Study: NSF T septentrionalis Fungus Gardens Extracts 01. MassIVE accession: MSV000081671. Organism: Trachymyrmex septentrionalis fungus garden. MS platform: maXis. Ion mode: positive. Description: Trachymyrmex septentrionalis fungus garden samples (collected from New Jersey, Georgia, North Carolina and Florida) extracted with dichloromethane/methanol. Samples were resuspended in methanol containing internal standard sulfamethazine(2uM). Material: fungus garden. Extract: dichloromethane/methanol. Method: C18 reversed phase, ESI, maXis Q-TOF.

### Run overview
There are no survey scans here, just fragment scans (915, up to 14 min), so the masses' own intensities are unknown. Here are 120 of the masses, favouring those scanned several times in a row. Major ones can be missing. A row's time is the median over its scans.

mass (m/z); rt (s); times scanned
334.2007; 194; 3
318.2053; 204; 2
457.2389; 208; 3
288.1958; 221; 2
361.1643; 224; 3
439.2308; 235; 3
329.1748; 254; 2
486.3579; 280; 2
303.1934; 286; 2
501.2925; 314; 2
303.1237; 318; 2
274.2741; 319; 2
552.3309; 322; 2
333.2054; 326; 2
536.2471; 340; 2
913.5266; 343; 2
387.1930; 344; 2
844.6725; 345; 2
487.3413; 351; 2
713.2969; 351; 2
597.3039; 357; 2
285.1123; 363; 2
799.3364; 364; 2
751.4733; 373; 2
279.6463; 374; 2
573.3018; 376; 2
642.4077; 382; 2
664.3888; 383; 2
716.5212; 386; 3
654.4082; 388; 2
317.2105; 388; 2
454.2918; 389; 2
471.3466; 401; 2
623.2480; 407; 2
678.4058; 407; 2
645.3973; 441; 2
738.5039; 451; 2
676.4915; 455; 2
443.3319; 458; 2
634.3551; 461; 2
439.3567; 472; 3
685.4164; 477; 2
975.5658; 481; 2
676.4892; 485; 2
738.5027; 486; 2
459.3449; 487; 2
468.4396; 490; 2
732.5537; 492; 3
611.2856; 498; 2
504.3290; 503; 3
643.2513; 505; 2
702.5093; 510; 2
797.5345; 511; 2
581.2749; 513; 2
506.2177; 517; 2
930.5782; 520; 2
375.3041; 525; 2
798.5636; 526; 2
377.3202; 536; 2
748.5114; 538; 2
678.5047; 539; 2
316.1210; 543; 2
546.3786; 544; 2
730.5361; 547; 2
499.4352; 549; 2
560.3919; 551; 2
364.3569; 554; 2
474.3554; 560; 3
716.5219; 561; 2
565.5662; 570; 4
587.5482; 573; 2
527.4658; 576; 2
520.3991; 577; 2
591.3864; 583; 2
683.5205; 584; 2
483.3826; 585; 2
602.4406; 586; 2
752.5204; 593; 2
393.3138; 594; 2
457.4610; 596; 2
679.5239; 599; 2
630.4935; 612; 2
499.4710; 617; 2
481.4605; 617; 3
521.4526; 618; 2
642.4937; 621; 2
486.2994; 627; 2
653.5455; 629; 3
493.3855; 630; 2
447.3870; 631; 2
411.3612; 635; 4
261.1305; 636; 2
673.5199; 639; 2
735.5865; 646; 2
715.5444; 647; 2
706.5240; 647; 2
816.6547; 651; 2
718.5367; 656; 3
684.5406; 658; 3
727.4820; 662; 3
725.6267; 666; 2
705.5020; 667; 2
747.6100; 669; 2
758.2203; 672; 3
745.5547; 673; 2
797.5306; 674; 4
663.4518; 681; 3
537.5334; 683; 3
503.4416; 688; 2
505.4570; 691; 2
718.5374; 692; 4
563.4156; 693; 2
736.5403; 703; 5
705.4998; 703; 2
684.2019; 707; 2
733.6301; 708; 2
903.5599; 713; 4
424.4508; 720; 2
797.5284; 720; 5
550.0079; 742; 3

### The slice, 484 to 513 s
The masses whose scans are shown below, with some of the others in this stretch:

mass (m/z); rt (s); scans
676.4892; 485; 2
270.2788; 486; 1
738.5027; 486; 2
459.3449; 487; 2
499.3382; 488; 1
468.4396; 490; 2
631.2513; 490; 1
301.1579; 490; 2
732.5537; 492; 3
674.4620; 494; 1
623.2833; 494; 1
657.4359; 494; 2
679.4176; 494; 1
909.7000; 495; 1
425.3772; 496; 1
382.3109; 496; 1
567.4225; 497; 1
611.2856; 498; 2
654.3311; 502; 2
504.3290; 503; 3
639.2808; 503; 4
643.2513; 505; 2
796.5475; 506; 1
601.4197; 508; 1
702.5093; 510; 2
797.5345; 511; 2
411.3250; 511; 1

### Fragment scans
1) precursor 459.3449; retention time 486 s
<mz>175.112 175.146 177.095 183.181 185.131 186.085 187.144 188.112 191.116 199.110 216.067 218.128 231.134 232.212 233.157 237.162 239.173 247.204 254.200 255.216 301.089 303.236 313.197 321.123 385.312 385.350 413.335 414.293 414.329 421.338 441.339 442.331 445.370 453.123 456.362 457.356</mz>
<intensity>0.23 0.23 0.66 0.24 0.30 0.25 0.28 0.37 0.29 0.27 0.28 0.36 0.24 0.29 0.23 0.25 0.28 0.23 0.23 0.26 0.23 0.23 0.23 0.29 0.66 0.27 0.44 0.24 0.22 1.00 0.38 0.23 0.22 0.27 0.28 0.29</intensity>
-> Best ion formula, uncertain: C29H47O4+. A better scan would help confirm this.

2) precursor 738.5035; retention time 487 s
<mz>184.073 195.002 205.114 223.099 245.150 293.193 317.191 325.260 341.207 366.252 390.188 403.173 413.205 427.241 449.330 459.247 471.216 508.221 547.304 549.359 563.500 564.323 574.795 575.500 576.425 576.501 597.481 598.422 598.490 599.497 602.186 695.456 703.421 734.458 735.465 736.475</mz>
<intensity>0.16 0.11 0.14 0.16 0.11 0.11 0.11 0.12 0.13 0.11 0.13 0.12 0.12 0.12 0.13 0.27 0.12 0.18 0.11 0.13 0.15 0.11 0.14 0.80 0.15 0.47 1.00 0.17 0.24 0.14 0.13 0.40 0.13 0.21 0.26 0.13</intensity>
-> Best ion formula, uncertain: C39H74NNaO8P+.

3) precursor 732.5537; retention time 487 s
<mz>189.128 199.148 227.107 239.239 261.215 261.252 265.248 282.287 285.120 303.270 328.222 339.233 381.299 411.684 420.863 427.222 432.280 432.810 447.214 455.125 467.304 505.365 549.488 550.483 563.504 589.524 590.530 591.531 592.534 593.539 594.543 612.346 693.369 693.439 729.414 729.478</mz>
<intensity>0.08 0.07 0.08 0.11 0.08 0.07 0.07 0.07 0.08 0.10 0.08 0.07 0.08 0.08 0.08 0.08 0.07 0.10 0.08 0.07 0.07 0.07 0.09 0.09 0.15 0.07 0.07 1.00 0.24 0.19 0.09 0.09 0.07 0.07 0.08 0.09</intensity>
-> Fragments are those of a phosphatidylethanolamine. Mass fits PE 35:1, C40H78NO8P, as [M+H]+. Only the total of carbons and double bonds is known.
Peak assignments:
- 189.128 C13H17O+
- 199.148 C15H19+
- 227.107 C15H15O2+
- 381.299 C23H41O4+
- 505.365 C27H54O6P+
- 549.488 C35H65O4+
- 550.483 C34H64NO4+
- 563.504 C36H67O4+

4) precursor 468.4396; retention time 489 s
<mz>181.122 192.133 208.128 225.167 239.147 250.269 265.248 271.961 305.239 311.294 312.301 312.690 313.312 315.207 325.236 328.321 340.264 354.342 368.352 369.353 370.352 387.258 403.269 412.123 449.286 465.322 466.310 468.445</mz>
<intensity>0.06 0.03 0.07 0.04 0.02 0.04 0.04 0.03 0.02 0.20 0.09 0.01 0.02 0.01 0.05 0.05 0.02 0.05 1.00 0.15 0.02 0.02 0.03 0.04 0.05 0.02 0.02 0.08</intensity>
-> Composition C29H58NO3+; not identified further. A better scan would help confirm this.
Peak assignments:
- 181.122 C11H17O2+
- 311.294 C20H39O2+
- 328.321 C20H42NO2+
- 368.352 C23H46NO2+
- 468.445 precursor

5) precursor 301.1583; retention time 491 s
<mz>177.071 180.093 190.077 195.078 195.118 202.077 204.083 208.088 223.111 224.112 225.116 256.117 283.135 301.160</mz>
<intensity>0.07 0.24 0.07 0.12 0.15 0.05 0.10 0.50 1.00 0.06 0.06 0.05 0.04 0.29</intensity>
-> Likely formula C22H20O ([M+H]+, ion C22H21O+).
Peak assignments:
- 180.093 C14H12+•
- 195.118 C15H15+
- 208.088 C15H12O+•
- 223.111 C16H15O+
- 301.160 precursor

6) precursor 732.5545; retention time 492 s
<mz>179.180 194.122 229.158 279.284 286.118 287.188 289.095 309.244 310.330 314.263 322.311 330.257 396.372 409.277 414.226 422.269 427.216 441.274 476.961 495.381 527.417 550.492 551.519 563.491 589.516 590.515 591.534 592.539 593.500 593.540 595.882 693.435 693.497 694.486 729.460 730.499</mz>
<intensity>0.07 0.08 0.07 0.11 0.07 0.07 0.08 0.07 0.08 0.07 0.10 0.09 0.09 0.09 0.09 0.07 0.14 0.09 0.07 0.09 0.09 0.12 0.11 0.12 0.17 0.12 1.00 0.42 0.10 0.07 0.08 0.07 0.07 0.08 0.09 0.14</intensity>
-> Lipid: PE 35:1 (C40H78NO8P, [M+H]+).
Peak assignments:
- 229.158 C16H21O+
- 322.311 C21H40NO+
- 414.226 C17H37NO8P+
- 495.381 C26H56O6P+
- 551.519 C39H67O+
- 563.491 C35H65NO4+•
- 589.516 C38H69O4+
- 590.515 C37H68NO4+
- 591.534 C38H71O4+

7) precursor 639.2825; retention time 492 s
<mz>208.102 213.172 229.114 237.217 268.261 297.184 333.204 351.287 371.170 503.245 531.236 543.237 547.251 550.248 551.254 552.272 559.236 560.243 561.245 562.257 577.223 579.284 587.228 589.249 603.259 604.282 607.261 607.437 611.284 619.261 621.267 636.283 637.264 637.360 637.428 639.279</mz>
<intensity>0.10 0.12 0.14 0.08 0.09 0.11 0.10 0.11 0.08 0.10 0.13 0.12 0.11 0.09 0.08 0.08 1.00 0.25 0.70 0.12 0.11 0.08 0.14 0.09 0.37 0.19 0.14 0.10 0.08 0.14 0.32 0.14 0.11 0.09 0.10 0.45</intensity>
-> Best ion formula, uncertain: C36H39N4O7+. A better scan would help confirm this.
Peak assignments:
- 229.114 C5H17N4O6+
- 297.184 C20H25O2+
- 371.170 C19H23N4O4+
- 503.245 C32H31N4O2+
- 551.254 C34H35N2O5+
- 559.236 C34H31N4O4+
- 561.245 C31H35N3O7+•
- 587.228 C35H31N4O5+
- 603.259 C36H35N4O5+
- 611.284 C35H39N4O6+
- 639.279 precursor

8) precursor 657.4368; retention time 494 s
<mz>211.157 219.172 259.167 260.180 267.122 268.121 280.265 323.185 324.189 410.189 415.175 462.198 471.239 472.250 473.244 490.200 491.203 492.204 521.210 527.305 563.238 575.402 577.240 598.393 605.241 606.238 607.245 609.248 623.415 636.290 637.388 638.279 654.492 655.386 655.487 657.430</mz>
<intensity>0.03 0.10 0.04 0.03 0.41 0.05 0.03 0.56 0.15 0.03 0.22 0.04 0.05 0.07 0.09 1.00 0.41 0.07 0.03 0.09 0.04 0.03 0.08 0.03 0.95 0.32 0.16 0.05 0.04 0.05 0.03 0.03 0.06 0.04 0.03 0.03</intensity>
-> Composition C39H61O8+; not identified further. Much of the strong signal is not assigned to this ion.

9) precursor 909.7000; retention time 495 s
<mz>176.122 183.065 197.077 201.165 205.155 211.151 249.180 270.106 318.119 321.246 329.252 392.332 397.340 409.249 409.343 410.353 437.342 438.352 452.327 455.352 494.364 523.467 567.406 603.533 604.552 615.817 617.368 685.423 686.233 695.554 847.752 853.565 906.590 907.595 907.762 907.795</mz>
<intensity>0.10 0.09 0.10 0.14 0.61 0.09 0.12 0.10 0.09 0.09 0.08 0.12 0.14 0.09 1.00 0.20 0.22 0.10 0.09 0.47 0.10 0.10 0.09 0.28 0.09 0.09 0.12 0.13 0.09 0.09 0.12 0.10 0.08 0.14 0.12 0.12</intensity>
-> Best ion formula, uncertain: C60H93O6+. A better scan would help confirm this.

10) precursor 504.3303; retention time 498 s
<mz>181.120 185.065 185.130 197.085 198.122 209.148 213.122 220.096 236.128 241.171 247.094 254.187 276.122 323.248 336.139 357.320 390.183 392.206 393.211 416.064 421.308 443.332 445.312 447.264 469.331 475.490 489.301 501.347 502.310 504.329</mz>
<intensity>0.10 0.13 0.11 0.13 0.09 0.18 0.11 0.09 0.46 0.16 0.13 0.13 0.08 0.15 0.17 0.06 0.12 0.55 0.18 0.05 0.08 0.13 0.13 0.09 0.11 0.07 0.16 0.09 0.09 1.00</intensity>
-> Best ion formula, uncertain: C27H47NNaO6+. A better scan would help confirm this.

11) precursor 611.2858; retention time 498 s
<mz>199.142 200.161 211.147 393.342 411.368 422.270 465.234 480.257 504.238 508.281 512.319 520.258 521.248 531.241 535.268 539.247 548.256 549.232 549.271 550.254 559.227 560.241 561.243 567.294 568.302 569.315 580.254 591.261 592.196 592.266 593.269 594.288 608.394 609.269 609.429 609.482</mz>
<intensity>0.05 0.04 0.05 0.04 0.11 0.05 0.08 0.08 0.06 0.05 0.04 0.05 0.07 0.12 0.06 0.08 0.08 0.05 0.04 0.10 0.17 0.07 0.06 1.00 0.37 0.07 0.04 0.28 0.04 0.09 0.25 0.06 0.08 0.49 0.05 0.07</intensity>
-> Best ion formula, uncertain: C35H39N4O6+.

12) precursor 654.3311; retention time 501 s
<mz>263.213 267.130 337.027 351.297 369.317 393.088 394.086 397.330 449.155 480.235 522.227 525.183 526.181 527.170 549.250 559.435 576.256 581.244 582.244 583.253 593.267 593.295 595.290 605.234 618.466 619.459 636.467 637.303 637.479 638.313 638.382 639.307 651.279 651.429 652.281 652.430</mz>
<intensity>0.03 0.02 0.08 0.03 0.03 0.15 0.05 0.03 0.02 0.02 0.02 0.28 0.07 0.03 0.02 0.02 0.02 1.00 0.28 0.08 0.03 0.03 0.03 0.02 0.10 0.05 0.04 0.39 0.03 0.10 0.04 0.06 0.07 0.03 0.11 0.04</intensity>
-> Best ion formula, uncertain: C33H54NO8P2+. The call may need more than this one scan.
Peak assignments:
- 393.088 C18H21NO5P2+•
- 581.244 C29H43O8P2+
- 637.303 C33H51O8P2+
- 638.313 C33H52O8P2+•
Chance of each structure for C33H50O8P2 [M+NH4]+:
- CC(C)(C)c1ccc(OP2(=O)OCC3(CO2)COP(=O)(Oc2ccc(C(C)(C)C)cc2C(C)(C)C)OC3)c(C(C)(C)C)c1, p=0.34
- something else, p=0.66

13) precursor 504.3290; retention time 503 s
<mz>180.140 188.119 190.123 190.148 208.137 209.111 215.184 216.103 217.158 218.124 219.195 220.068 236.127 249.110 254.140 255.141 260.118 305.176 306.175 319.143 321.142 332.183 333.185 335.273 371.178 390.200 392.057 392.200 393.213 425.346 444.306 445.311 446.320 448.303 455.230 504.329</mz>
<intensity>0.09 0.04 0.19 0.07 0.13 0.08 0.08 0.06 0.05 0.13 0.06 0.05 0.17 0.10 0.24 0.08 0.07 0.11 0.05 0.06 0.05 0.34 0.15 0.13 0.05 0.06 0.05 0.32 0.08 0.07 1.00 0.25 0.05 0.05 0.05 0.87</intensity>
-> Likely formula C27H47NO6 ([M+Na]+, ion C27H47NNaO6+).
Peak assignments:
- 190.123 C12H16NO+
- 217.158 C15H21O+
- 219.195 C12H27O3+
- 236.127 C13H18NO3+
- 249.110 C12H18NaO4+
- 254.140 C13H20NO4+
- 332.183 C17H27NNaO4+
- 335.273 C25H35+
- 444.306 C25H43NNaO4+
- 504.329 precursor

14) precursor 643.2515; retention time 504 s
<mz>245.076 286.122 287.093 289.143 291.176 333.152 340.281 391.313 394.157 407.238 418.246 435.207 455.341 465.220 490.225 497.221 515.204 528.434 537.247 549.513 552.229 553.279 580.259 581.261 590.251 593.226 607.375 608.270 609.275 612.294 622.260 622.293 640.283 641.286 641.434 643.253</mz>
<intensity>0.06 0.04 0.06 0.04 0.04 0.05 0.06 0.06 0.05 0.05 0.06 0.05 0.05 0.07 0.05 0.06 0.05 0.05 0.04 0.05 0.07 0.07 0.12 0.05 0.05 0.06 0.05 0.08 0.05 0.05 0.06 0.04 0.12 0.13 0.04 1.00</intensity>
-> Best ion formula, uncertain: C36H36N4NaO6+. This ion alone may not settle the call.

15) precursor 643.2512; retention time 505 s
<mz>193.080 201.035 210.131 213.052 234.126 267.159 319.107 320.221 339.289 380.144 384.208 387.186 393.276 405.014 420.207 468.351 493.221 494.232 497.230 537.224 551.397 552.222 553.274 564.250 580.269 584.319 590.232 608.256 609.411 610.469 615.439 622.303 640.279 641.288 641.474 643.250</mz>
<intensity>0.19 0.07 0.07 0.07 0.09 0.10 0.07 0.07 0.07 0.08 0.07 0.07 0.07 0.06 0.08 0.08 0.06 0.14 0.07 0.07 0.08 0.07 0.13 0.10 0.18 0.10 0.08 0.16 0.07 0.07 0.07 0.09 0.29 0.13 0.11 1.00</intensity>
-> Best ion formula, uncertain: C36H36N4NaO6+. This ion alone may not settle the call.

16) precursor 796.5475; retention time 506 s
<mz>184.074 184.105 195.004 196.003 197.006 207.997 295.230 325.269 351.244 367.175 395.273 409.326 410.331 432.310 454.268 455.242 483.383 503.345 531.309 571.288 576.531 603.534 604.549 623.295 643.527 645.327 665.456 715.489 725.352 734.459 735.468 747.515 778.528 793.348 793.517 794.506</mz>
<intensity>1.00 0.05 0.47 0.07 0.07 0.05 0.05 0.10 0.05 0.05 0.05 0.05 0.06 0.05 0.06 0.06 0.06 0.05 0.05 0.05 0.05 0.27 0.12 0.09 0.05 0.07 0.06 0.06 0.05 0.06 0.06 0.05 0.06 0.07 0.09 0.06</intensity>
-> Probably PC 36:5;O, C44H78NO9P, as [M+H]+.
Peak assignments:
- 184.074 C5H15NO4P+
- 395.273 C30H35+
- 432.310 C26H42NO4+
- 455.242 C20H40O9P+
- 483.383 C32H51O3+
- 531.309 C27H48O8P+
- 603.534 C39H71O4+
- 604.549 C35H74NO6+
- 643.527 C41H71O5+
- 715.489 C39H72O9P+

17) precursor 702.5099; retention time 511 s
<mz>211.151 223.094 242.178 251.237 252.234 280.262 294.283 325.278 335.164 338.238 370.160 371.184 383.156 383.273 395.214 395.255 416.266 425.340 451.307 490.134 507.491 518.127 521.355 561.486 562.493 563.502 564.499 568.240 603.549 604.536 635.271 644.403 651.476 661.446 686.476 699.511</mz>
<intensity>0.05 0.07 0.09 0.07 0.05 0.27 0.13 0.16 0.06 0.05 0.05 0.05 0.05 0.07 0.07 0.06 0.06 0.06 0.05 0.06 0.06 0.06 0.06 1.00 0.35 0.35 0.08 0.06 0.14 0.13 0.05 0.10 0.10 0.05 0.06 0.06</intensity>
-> Level 3: PE 33:2 | C38H72NO8P | [M+H]+.
Peak assignments:
- 251.237 C17H31O+
- 325.278 C23H35N+•
- 335.164 C22H23O3+
- 383.273 C29H35+
- 395.255 C19H40O6P+
- 425.340 C22H50O5P+
- 507.491 C37H63+
- 561.486 C36H65O4+
- 562.493 C32H69NO4P+
- 563.502 C36H67O4+
- 686.476 C37H69NO8P+

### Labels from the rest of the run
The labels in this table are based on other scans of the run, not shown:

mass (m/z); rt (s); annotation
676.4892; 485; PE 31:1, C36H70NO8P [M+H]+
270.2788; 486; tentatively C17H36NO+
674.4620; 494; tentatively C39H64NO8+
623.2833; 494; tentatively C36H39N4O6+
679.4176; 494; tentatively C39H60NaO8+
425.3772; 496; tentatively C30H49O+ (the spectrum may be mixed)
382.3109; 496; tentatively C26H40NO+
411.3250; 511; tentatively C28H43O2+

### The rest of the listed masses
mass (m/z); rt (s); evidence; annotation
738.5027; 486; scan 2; tentatively C39H74NNaO8P+
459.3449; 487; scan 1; tentatively C29H47O4+
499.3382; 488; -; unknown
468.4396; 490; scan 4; probably C29H58NO3+
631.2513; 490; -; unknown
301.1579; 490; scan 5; probably C22H20O [M+H]+
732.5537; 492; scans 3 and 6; PE 35:1, C40H78NO8P [M+H]+
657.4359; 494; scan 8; probably C39H61O8+ (the spectrum may be mixed)
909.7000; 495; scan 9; tentatively C60H93O6+
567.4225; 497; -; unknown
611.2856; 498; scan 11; tentatively C35H39N4O6+
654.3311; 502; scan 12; tentatively C33H54NO8P2+
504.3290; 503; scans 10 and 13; probably C27H47NO6 [M+Na]+
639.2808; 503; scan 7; tentatively C36H39N4O7+
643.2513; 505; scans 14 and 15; tentatively C36H36N4NaO6+
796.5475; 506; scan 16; likely PC 36:5;O, C44H78NO9P [M+H]+
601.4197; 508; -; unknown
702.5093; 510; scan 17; PE 33:2, C38H72NO8P [M+H]+
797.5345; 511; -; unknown